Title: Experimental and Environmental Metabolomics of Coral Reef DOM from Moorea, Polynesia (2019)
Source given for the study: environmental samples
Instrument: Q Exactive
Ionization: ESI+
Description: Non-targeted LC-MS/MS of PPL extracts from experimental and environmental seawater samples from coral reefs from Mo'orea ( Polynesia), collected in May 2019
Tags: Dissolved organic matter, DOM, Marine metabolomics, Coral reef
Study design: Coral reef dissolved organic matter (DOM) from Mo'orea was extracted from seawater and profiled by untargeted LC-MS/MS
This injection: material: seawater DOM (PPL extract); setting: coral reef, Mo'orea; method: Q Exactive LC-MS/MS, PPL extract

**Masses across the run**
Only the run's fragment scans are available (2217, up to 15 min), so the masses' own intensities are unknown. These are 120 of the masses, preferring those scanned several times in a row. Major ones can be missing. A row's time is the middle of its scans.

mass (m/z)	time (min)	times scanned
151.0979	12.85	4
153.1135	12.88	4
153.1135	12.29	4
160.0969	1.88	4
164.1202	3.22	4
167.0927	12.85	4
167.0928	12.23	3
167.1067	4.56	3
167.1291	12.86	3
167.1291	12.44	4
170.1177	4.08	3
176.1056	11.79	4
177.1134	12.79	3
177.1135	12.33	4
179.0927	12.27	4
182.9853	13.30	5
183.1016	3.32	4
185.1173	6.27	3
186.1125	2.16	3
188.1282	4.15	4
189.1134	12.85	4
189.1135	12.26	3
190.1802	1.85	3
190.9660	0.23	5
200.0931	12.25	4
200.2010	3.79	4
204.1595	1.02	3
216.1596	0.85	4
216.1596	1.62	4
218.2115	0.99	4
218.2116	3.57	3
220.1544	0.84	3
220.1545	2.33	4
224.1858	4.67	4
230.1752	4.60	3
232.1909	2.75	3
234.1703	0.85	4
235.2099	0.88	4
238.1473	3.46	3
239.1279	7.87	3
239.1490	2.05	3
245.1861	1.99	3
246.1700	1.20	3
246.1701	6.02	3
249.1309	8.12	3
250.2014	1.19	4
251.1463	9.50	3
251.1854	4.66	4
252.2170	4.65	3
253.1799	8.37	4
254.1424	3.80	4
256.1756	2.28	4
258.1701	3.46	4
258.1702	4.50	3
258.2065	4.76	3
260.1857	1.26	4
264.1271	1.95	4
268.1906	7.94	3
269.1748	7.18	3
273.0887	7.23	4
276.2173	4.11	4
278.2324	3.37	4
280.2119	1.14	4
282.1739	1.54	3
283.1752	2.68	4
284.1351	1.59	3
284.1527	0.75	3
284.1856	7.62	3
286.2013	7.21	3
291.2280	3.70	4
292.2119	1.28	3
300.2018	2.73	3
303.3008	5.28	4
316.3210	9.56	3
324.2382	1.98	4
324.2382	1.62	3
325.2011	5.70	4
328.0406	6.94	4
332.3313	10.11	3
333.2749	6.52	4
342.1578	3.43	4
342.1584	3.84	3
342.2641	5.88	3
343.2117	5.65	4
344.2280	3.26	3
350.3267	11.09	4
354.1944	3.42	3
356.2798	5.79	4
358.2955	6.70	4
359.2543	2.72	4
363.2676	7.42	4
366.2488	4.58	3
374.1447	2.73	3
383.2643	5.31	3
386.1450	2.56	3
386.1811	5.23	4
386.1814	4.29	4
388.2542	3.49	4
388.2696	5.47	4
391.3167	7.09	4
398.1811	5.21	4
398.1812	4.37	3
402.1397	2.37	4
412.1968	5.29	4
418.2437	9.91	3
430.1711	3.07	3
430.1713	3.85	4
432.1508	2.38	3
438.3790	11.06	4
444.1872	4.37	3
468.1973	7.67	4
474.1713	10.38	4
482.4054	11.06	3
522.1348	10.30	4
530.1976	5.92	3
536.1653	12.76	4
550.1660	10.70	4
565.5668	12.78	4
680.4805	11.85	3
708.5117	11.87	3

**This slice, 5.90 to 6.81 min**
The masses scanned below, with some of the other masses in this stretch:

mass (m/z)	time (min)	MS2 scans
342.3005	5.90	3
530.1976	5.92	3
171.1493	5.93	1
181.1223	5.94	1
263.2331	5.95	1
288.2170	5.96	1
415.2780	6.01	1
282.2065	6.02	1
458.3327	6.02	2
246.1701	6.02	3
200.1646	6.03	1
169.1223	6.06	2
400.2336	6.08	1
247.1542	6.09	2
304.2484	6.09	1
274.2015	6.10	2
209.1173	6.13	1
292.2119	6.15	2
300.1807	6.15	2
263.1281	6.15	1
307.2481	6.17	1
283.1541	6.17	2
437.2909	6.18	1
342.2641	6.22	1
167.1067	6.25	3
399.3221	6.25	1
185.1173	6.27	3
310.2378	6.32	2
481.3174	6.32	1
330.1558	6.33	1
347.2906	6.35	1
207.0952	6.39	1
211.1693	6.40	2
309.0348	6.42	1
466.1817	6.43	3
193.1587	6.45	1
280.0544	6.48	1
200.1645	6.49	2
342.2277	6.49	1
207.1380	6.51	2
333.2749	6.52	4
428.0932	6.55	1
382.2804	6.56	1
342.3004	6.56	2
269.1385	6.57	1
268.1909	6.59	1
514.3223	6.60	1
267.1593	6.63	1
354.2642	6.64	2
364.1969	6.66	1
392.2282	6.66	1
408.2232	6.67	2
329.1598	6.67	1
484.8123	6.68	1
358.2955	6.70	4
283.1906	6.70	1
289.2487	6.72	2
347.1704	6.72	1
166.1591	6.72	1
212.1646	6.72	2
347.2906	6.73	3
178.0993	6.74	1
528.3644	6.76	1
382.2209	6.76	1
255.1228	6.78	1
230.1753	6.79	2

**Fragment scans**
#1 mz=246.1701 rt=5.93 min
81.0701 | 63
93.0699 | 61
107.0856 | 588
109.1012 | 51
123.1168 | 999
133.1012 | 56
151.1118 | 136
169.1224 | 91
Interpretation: Ion formula C12H24NO4+; adduct and structure open. Class: Prenol lipids.
Peaks:
  169.1224: C10H17O2+ (C2H7NO2 lost)
  151.1118: C10H15O+
  133.1012: C10H13+
  123.1168: C9H15+ (C3H9NO4 lost)
  109.1012: C8H13+ (C4H11NO4 lost)
  107.0856: C8H11+
  93.0699: C7H9+
  81.0701: C6H9+ (C6H15NO4 lost)

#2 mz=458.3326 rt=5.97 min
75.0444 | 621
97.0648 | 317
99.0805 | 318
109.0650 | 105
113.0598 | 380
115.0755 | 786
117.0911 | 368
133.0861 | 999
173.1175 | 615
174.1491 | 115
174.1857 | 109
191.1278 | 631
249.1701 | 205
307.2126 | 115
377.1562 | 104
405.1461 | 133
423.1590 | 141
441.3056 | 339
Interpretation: Likely formula C21H44O9 ([M+NH4]+, ion C21H48NO9+).
Peaks:
  441.3056: C21H45O9+ (NH3 lost)
  249.1701: C12H25O5+
  191.1278: C9H19O4+
  174.1857: C10H24NO+
  174.1491: C9H20NO2+
  173.1175: C9H17O3+
  133.0861: C6H13O3+
  117.0911: C6H13O2+
  115.0755: C6H11O2+
  113.0598: C6H9O2+
  109.0650: C7H9O+
  99.0805: C6H11O+
  97.0648: C6H9O+
  75.0444: C3H7O2+

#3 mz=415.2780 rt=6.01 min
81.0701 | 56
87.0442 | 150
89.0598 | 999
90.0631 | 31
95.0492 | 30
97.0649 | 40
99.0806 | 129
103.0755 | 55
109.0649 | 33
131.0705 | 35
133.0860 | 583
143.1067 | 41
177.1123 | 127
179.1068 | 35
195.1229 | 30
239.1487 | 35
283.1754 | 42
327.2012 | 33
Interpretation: Small ions: 133.0860 C6H13O3+, 103.0755 C5H11O2+, 99.0806 C6H11O+, 89.0598 C4H9O2+, 87.0442 C4H7O2+, 81.0701 C6H9+.

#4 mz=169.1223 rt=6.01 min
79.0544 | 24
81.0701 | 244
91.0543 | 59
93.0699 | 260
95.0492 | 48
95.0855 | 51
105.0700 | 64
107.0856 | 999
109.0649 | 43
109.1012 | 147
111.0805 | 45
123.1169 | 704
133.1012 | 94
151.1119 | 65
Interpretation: Ion formula C10H17O2+; adduct and structure open.
Peaks:
  151.1119: C10H15O+ (H2O lost)
  133.1012: C10H13+ (2 H2O lost)
  123.1169: C9H15+ (CH2O2 lost)
  111.0805: C7H11O+ (C3H6O lost)
  109.1012: C8H13+ (C2H4O2 lost)
  109.0649: C7H9O+ (C3H8O lost)
  107.0856: C8H11+ (C2H6O2 lost)
  105.0700: C8H9+
  95.0855: C7H11+ (C3H6O2 lost)
  95.0492: C6H7O+ (C4H10O lost)
  93.0699: C7H9+ (C3H8O2 lost)
  91.0543: C7H7+
  81.0701: C6H9+ (C4H8O2 lost)

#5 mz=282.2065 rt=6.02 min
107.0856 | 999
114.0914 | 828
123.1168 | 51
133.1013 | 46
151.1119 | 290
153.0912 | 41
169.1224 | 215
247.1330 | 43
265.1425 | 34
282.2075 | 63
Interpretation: Ion formula C16H28NO3+; adduct and structure open.
Peaks:
  282.2075: precursor
  169.1224: C10H17O2+ (C6H11NO lost)
  153.0912: C9H13O2+ (C7H15NO lost)
  151.1119: C10H15O+ (C6H13NO2 lost)
  133.1013: C10H13+ (C6H15NO3 lost)
  123.1168: C9H15+ (C7H13NO3 lost)
  114.0914: C6H12NO+ (C10H16O2 lost)
  107.0856: C8H11+ (C8H17NO3 lost)

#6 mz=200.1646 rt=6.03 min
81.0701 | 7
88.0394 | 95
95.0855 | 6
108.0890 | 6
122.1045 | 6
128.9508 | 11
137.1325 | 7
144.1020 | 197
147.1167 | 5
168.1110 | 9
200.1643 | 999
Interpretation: Ion formula C11H22NO2+; adduct and structure open.
Peaks:
  200.1643: precursor
  144.1020: C7H14NO2+ (C4H8 lost)
  88.0394: C3H6NO2+ (C8H16 lost)

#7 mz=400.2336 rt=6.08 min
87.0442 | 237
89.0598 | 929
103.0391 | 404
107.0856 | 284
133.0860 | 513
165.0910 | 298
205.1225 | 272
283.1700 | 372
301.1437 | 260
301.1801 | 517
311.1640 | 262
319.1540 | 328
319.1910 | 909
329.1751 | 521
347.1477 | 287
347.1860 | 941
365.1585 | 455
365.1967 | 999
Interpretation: Likely formula C20H30O7 ([M+NH4]+, ion C20H34NO7+).
Peaks:
  365.1967: C20H29O6+ (H2O + NH3 lost)
  347.1860: C20H27O5+ (2 H2O + NH3 lost)
  329.1751: C20H25O4+
  319.1910: C19H27O4+
  319.1540: C18H23O5+
  311.1640: C20H23O3+
  301.1801: C19H25O3+
  301.1437: C18H21O4+
  283.1700: C19H23O2+
  205.1225: C13H17O2+ (C7H17NO5 lost)
  165.0910: C10H13O2+
  133.0860: C6H13O3+
  107.0856: C8H11+
  103.0391: C4H7O3+
  89.0598: C4H9O2+
  87.0442: C4H7O2+

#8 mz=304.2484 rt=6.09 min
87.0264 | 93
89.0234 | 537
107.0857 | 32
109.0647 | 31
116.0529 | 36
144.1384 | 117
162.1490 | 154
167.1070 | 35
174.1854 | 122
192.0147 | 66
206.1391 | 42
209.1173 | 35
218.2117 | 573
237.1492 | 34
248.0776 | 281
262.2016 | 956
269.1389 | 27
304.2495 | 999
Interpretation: Ion formula probably C16H34NO4+.
Peaks:
  304.2495: precursor
  262.2016: C13H28NO4+ (C3H6 lost)
  218.2117: C12H28NO2+ (C4H6O2 lost)
  206.1391: C9H20NO4+ (C7H14 lost)
  174.1854: C10H24NO+ (C6H10O3 lost)
  162.1490: C8H20NO2+ (C8H14O2 lost)
  144.1384: C8H18NO+ (C8H16O3 lost)
  89.0234: C3H5O3+

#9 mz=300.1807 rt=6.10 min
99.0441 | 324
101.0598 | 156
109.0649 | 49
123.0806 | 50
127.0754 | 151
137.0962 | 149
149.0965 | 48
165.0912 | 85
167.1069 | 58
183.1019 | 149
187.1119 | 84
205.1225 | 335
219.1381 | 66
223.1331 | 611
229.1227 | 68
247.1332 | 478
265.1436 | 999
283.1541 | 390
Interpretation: Likely formula C15H22O5 ([M+NH4]+, ion C15H26NO5+).
Peaks:
  283.1541: C15H23O5+ (NH3 lost)
  265.1436: C15H21O4+ (H2O + NH3 lost)
  247.1332: C15H19O3+ (2 H2O + NH3 lost)
  229.1227: C15H17O2+
  223.1331: C13H19O3+ (C2H7NO2 lost)
  219.1381: C14H19O2+
  205.1225: C13H17O2+
  187.1119: C13H15O+
  183.1019: C10H15O3+ (C5H11NO2 lost)
  167.1069: C10H15O2+ (C5H11NO3 lost)
  165.0912: C10H13O2+ (C5H13NO3 lost)
  149.0965: C10H13O+ (C5H13NO4 lost)
  137.0962: C9H13O+ (C6H13NO4 lost)
  127.0754: C7H11O2+ (C8H15NO3 lost)
  123.0806: C8H11O+ (C7H15NO4 lost)
  109.0649: C7H9O+ (C8H17NO4 lost)
  101.0598: C5H9O2+ (C10H17NO3 lost)
  99.0441: C5H7O2+
Ranked candidates for C15H22O5 [M+NH4]+:
  2,5,8,11,14-Pentadecanepentone, CC(=O)CCC(=O)CCC(=O)CCC(=O)CCC(C)=O (13%)
  not listed (87%)

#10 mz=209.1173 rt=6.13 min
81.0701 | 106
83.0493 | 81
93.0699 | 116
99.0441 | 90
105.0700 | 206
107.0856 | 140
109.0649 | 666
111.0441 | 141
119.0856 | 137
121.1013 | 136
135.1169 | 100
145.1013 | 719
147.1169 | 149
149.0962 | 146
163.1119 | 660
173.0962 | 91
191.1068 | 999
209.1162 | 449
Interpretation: Level 3: related to the [M+H]+ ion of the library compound, CC(C(=O)O)=C1CCC2(C)CCC(=O)C(C)C2C1=O, with -C3H4O (-56.0262 Da). Formula C12H16O3, [M+H]+. Treat the relationship as a lead only.
Peaks:
  209.1162: precursor
  191.1068: C12H15O2+ (H2O lost)
  173.0962: C12H13O+ (2 H2O lost)
  163.1119: C11H15O+ (CH2O2 lost)
  149.0962: C10H13O+ (C2H4O2 lost)
  147.1169: C11H15+ (CH2O3 lost)
  145.1013: C11H13+ (CH2O2 + H2O lost)
  135.1169: C10H15+ (C2H2O3 lost)
  121.1013: C9H13+ (C3H4O3 lost)
  119.0856: C9H11+ (C3H6O3 lost)
  109.0649: C7H9O+ (C5H8O2 lost)
  107.0856: C8H11+ (C4H6O3 lost)
  105.0700: C8H9+ (C4H8O3 lost)
  93.0699: C7H9+ (C5H8O3 lost)
  83.0493: C5H7O+ (C7H10O2 lost)
  81.0701: C6H9+ (C6H8O3 lost)

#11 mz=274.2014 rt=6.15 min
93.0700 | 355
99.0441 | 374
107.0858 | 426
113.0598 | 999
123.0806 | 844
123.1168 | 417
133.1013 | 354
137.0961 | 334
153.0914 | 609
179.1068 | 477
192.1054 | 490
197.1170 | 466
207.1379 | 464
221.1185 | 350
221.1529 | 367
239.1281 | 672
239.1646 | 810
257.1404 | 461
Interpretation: Likely formula C14H24O4 ([M+NH4]+, ion C14H28NO4+).
Peaks:
  239.1646: C14H23O3+ (H2O + NH3 lost)
  221.1529: C14H21O2+ (2 H2O + NH3 lost)
  207.1379: C13H19O2+
  197.1170: C11H17O3+
  179.1068: C11H15O2+
  137.0961: C9H13O+
  133.1013: C10H13+
  123.1168: C9H15+ (C5H13NO4 lost)
  123.0806: C8H11O+
  113.0598: C6H9O2+ (C8H19NO2 lost)
  107.0858: C8H11+
  99.0441: C5H7O2+ (C9H21NO2 lost)
  93.0700: C7H9+

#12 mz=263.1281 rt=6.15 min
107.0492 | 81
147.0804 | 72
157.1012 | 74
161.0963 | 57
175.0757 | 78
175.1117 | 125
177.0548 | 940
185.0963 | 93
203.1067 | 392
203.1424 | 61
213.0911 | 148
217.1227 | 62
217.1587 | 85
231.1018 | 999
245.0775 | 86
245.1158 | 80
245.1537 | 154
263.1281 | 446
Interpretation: Ion formula C15H19O4+; adduct and structure open.
Peaks:
  263.1281: precursor
  231.1018: C14H15O3+ (CH4O lost)
  217.1227: C14H17O2+ (CH2O2 lost)
  213.0911: C14H13O2+
  203.1067: C13H15O2+ (C2H4O2 lost)
  185.0963: C13H13O+ (C2H6O3 lost)
  177.0548: C10H9O3+ (C5H10O lost)
  175.1117: C12H15O+ (C3H4O3 lost)
  175.0757: C11H11O2+ (C4H8O2 lost)
  161.0963: C11H13O+ (C4H6O3 lost)
  157.1012: C12H13+ (C3H6O4 lost)
  147.0804: C10H11O+ (C5H8O3 lost)
  107.0492: C7H7O+ (C8H12O3 lost)

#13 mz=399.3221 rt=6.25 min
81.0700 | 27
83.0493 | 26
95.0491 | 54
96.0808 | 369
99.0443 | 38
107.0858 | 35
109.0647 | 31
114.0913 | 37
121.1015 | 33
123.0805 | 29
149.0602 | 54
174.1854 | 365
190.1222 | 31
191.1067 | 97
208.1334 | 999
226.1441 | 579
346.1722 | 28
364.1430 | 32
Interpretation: Ranked ion formulas (unconfirmed): C22H43N2O4+ 0.81. The first would be C22H42N2O4 as [M+H]+. If C22H43N2O4+: assigned ions: 226.1441 C12H20NO3+, 208.1334 C12H18NO2+, 191.1067 C12H15O2+, 174.1854 C10H24NO+, 149.0602 C9H9O2+, 96.0808 C6H10N+, 95.0491 C6H7O+.

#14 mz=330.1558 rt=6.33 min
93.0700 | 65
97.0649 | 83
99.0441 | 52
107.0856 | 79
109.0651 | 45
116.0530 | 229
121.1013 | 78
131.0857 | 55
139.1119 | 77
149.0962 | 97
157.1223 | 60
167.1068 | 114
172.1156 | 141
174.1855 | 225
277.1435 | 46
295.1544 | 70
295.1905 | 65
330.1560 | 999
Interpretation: Ranked ion formulas (unconfirmed): C16H28NO2S2+ 0.77. The first would be C16H27NO2S2 as [M+H]+. If C16H28NO2S2+: fragments: 174.1855 C10H24NO+, 172.1156 C9H18NS+, 167.1068 C10H15O2+, 157.1223 C9H17O2+, 149.0962 C10H13O+, 139.1119 C9H15O+, 131.0857 C10H11+, 121.1013 C9H13+, 116.0530 C5H10NS+, 109.0651 C7H9O+, 107.0856 C8H11+, 99.0441 C5H7O2+, 97.0649 C6H9O+, 93.0700 C7H9+.

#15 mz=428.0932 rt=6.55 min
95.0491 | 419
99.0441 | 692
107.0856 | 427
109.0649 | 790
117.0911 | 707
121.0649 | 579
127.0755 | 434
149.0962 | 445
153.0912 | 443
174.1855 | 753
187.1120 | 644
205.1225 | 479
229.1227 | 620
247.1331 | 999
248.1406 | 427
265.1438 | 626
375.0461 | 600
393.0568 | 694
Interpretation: Precursor loses H2O + NH3 to 393.0568. Small ions: 174.1855 C10H24NO+, 153.0912 C9H13O2+, 149.0962 C10H13O+, 127.0755 C7H11O2+, 121.0649 C8H9O+, 117.0911 C6H13O2+, 109.0649 C7H9O+, 107.0856 C8H11+, 99.0441 C5H7O2+, 95.0491 C6H7O+. Ranked ion formulas (unconfirmed): C12H24NNaO12P+ 0.11.

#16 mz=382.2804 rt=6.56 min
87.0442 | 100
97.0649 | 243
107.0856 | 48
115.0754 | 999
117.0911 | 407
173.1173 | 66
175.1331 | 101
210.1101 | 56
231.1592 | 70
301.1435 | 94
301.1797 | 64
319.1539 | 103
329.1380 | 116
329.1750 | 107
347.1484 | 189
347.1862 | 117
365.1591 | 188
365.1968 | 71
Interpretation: Likely formula C18H36O7 ([M+NH4]+, ion C18H40NO7+). A better scan would help confirm this.
Peaks:
  175.1331: C9H19O3+
  173.1173: C9H17O3+
  117.0911: C6H13O2+
  115.0754: C6H11O2+
  107.0856: C8H11+
  97.0649: C6H9O+
  87.0442: C4H7O2+

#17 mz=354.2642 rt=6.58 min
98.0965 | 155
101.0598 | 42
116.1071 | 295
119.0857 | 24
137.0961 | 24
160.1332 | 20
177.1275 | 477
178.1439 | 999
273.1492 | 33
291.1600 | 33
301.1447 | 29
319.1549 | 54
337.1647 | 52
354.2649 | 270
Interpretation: Likely formula C20H35NO4 ([M+H]+, ion C20H36NO4+).
Peaks:
  354.2649: precursor
  178.1439: C8H20NO3+ (C12H16O lost)
  177.1275: C12H17O+ (C8H19NO3 lost)
  116.1071: C6H14NO+
  101.0598: C5H9O2+
  98.0965: C6H12N+

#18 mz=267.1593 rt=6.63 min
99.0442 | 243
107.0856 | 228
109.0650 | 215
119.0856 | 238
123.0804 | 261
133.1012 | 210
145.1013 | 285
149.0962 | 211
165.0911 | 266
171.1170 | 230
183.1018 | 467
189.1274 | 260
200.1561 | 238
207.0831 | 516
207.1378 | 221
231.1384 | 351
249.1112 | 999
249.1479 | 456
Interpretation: Ion formula C15H23O4+; adduct and structure open.
Peaks:
  249.1479: C15H21O3+ (H2O lost)
  231.1384: C15H19O2+ (2 H2O lost)
  207.1378: C13H19O2+ (C2H4O2 lost)
  189.1274: C13H17O+ (C2H6O3 lost)
  183.1018: C10H15O3+ (C5H8O lost)
  171.1170: C13H15+
  165.0911: C10H13O2+ (C5H10O2 lost)
  149.0962: C10H13O+ (C5H10O3 lost)
  145.1013: C11H13+ (C4H10O4 lost)
  133.1012: C10H13+ (C5H10O4 lost)
  123.0804: C8H11O+ (C7H12O3 lost)
  119.0856: C9H11+ (C6H12O4 lost)
  109.0650: C7H9O+ (C8H14O3 lost)
  107.0856: C8H11+ (C7H12O4 lost)
  99.0442: C5H7O2+ (C10H16O2 lost)

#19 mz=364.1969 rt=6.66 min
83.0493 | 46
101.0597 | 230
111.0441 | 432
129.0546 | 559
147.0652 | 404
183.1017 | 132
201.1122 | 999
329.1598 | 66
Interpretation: Tentatively 6-[4-(5-carboxypentanoyloxy)butoxy]-6-oxohexanoic acid, O=C(O)CCCCC(=O)OCCCCOC(=O)CCCCC(=O)O or a related isomer (C16H26O8, [M+NH4]+). Class: Carboxylic acids and derivatives.
Peaks:
  329.1598: C16H25O7+ (H2O + NH3 lost)
  201.1122: C10H17O4+ (C6H13NO4 lost)
  183.1017: C10H15O3+ (C6H15NO5 lost)
  147.0652: C6H11O4+
  129.0546: C6H9O3+
  111.0441: C6H7O2+
  101.0597: C5H9O2+
  83.0493: C5H7O+
Ranked candidates for C16H26O8 [M+NH4]+:
  6-[4-(5-carboxypentanoyloxy)butoxy]-6-oxohexanoic acid, O=C(O)CCCCC(=O)OCCCCOC(=O)CCCCC(=O)O (41%)
  6-[3-(5-carboxypentanoyloxy)butoxy]-6-oxohexanoic acid, CC(CCOC(=O)CCCCC(=O)O)OC(=O)CCCCC(=O)O (15%)
  not listed (44%)

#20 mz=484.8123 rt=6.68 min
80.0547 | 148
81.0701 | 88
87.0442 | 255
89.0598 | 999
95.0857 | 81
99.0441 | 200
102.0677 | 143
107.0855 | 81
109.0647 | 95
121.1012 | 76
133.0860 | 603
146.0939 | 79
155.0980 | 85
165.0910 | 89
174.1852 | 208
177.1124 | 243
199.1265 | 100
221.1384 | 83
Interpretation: Small ions: 174.1852 C10H24NO+, 165.0910 C10H13O2+, 133.0860 C6H13O3+, 121.1012 C9H13+, 109.0647 C7H9O+, 107.0855 C8H11+, 99.0441 C5H7O2+, 95.0857 C7H11+, 89.0598 C4H9O2+, 87.0442 C4H7O2+, 81.0701 C6H9+.

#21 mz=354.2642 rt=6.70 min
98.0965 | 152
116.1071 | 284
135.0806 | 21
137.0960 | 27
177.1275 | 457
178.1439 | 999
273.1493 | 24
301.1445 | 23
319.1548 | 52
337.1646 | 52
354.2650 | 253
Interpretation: Likely formula C20H35NO4 ([M+H]+, ion C20H36NO4+).
Peaks:
  354.2650: precursor
  178.1439: C8H20NO3+ (C12H16O lost)
  177.1275: C12H17O+ (C8H19NO3 lost)
  116.1071: C6H14NO+
  98.0965: C6H12N+

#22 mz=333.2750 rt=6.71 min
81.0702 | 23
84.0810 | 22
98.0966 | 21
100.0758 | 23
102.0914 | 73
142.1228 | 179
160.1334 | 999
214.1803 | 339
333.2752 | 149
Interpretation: Ion formula probably C17H37N2O4+. Another ion of the same compound would help confirm this.
Peaks:
  333.2752: precursor
  214.1803: C12H24NO2+ (C5H13NO2 lost)
  160.1334: C8H18NO2+ (C9H19NO2 lost)
  142.1228: C8H16NO+ (C9H21NO3 lost)
  102.0914: C5H12NO+

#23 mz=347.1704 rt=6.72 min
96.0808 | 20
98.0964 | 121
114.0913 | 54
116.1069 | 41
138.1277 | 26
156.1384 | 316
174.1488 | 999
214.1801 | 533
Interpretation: Ion formula C16H27O8+; adduct and structure open. A better scan would help confirm this. Much of the strong signal is not assigned to this ion.

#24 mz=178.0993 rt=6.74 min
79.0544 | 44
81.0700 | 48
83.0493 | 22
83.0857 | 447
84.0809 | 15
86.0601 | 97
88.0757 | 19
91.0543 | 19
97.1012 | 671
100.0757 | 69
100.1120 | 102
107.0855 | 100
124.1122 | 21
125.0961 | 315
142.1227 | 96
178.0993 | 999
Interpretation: [M+H]+ of C8H16ClNO; best candidate, uncertain: 8-chlorooctanamide, NC(=O)CCCCCCCCl.
Peaks:
  178.0993: precursor
  142.1227: C8H16NO+ (HCl lost)
  100.1120: C6H14N+ (C2H3ClO lost)
  100.0757: C5H10NO+ (C3H7Cl lost)
  97.1012: C7H13+ (CH4ClNO lost)
  86.0601: C4H8NO+ (C4H9Cl lost)
  83.0857: C6H11+ (C2H6ClNO lost)
  81.0700: C6H9+
  79.0544: C6H7+
Ranked candidates for C8H16ClNO [M+H]+:
  8-chlorooctanamide, NC(=O)CCCCCCCCl (64%)
  not listed (36%)

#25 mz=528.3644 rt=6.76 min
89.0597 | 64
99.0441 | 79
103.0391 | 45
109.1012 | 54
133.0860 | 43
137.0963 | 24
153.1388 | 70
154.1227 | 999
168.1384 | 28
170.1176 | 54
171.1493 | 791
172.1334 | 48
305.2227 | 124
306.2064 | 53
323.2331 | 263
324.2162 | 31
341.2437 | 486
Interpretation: Likely formula C27H49N3O7 ([M+H]+, ion C27H50N3O7+). A better scan would help confirm this.
Peaks:
  341.2437: C18H33N2O4+ (C9H17NO3 lost)
  323.2331: C18H31N2O3+
  306.2064: C18H28NO3+
  305.2227: C18H29N2O2+
  172.1334: C9H18NO2+
  171.1493: C9H19N2O+
  170.1176: C9H16NO2+
  154.1227: C9H16NO+
  153.1388: C9H17N2+
  109.1012: C8H13+
  103.0391: C4H7O3+
  99.0441: C5H7O2+

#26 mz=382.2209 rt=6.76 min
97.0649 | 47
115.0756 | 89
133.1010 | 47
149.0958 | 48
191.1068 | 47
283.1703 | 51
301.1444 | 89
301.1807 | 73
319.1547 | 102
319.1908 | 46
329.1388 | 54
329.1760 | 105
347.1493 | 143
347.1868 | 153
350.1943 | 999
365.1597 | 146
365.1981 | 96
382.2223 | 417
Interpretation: Ion formula probably C18H33NNaO6+. Another ion of the same compound would help confirm this.
Peaks:
  382.2223: precursor
  350.1943: C17H29NNaO5+ (CH4O lost)
  191.1068: C12H15O2+
  149.0958: C10H13O+
  133.1010: C10H13+
  115.0756: C6H11O2+
  97.0649: C6H9O+

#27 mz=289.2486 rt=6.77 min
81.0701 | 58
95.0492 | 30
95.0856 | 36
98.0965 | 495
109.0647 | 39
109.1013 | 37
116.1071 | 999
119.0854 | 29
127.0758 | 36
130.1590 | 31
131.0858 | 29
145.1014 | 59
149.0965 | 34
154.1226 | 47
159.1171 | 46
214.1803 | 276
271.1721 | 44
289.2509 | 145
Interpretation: Likely formula C15H32N2O3 ([M+H]+, ion C15H33N2O3+).
Peaks:
  289.2509: precursor
  214.1803: C12H24NO2+ (C3H9NO lost)
  154.1226: C9H16NO+
  145.1014: C11H13+
  116.1071: C6H14NO+ (C9H19NO2 lost)
  98.0965: C6H12N+ (C9H21NO3 lost)
  81.0701: C6H9+

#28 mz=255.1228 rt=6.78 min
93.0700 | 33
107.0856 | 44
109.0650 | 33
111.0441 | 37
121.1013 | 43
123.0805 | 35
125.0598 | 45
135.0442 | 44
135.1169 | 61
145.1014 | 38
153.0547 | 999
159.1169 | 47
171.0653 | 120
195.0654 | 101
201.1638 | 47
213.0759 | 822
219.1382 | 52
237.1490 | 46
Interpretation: Likely formula C13H18O5 ([M+H]+, ion C13H19O5+).
Peaks:
  213.0759: C10H13O5+ (C3H6 lost)
  195.0654: C10H11O4+ (C3H8O lost)
  171.0653: C8H11O4+ (C5H8O lost)
  159.1169: C12H15+ (CH4O5 lost)
  153.0547: C8H9O3+ (C5H10O2 lost)
  135.1169: C10H15+ (C3H4O5 lost)
  135.0442: C8H7O2+ (C5H12O3 lost)
  125.0598: C7H9O2+ (C6H10O3 lost)
  121.1013: C9H13+ (C4H6O5 lost)
  107.0856: C8H11+ (C5H8O5 lost)

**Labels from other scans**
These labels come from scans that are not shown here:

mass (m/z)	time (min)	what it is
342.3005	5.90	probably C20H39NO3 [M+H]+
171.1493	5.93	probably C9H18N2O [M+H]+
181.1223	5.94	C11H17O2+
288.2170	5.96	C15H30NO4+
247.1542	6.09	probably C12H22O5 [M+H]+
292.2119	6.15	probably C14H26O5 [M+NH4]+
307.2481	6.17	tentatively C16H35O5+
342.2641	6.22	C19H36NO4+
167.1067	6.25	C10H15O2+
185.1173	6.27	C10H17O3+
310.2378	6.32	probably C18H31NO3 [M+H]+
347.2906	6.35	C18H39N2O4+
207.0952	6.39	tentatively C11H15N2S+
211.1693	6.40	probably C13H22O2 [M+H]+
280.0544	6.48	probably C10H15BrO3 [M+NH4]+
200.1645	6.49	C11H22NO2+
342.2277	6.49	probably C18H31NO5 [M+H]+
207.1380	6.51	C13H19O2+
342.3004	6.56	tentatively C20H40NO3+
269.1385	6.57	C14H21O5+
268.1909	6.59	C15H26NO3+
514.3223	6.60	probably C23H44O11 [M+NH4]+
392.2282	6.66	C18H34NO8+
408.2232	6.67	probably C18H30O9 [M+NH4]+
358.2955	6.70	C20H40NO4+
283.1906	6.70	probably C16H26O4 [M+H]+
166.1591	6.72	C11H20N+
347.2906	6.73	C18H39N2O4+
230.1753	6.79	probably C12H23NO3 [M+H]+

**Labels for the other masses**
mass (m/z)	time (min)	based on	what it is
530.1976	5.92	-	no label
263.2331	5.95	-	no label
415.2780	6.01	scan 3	no label
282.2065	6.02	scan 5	C16H28NO3+
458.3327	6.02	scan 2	probably C21H44O9 [M+NH4]+
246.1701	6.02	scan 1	C12H24NO4+
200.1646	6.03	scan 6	C11H22NO2+
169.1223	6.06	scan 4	C10H17O2+
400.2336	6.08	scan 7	probably C20H30O7 [M+NH4]+
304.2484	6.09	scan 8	tentatively C16H34NO4+
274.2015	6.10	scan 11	probably C14H24O4 [M+NH4]+
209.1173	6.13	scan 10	probably C12H16O3 [M+H]+
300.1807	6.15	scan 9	probably C15H22O5 [M+NH4]+
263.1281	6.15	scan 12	C15H19O4+
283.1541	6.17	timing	probably [M+H]+ of the molecule that gives 300.1807 (C15H22O5)
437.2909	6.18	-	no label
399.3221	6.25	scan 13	no label
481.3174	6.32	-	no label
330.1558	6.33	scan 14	no label
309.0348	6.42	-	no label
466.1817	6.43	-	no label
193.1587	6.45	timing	probably [M+H-H2O]+ of the molecule that gives 211.1693 (C13H22O2)
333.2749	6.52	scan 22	tentatively C17H37N2O4+
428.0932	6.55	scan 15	no label
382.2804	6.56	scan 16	probably C18H36O7 [M+NH4]+
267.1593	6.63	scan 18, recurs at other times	C15H23O4+ (perhaps background, or a peak's tail)
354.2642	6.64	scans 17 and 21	probably C20H35NO4 [M+H]+
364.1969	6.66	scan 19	tentatively 6-[4-(5-carboxypentanoyloxy)butoxy]-6-oxohexanoic acid or an isomer, C16H26O8 [M+NH4]+, usually a lab contaminant
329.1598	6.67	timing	probably [M+H-H2O]+ of the molecule that gives 364.1969 (C16H26O8), usually a lab contaminant
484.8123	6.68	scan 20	no label
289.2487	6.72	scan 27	probably C15H32N2O3 [M+H]+
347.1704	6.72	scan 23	probably C16H27O8+ (the spectrum may be mixed)
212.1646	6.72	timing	probably [M+H-H2O]+ of the molecule that gives 230.1753 (C12H23NO3)
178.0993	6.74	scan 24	tentatively 8-chlorooctanamide, C8H16ClNO [M+H]+
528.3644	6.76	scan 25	probably C27H49N3O7 [M+H]+
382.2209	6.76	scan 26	tentatively C18H33NNaO6+
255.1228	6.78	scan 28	probably C13H18O5 [M+H]+

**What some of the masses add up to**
- At 6.15 min, 2 masses probably come from one molecule, C15H22O5: 300.1807 [M+NH4]+ and 283.1541 [M+H]+.
- At 6.40 min, 2 masses probably come from one molecule, C13H22O2: 211.1693 [M+H]+ and 193.1587 [M+H-H2O]+.
- At 6.66 min, 2 masses probably come from one molecule, tentatively 6-[4-(5-carboxypentanoyloxy)butoxy]-6-oxohexanoic acid or an isomer (C16H26O8), usually a lab contaminant: 364.1969 [M+NH4]+ and 329.1598 [M+H-H2O]+.
- At 6.79 min, 2 masses probably come from one molecule, C12H23NO3: 230.1753 [M+H]+ and 212.1646 [M+H-H2O]+.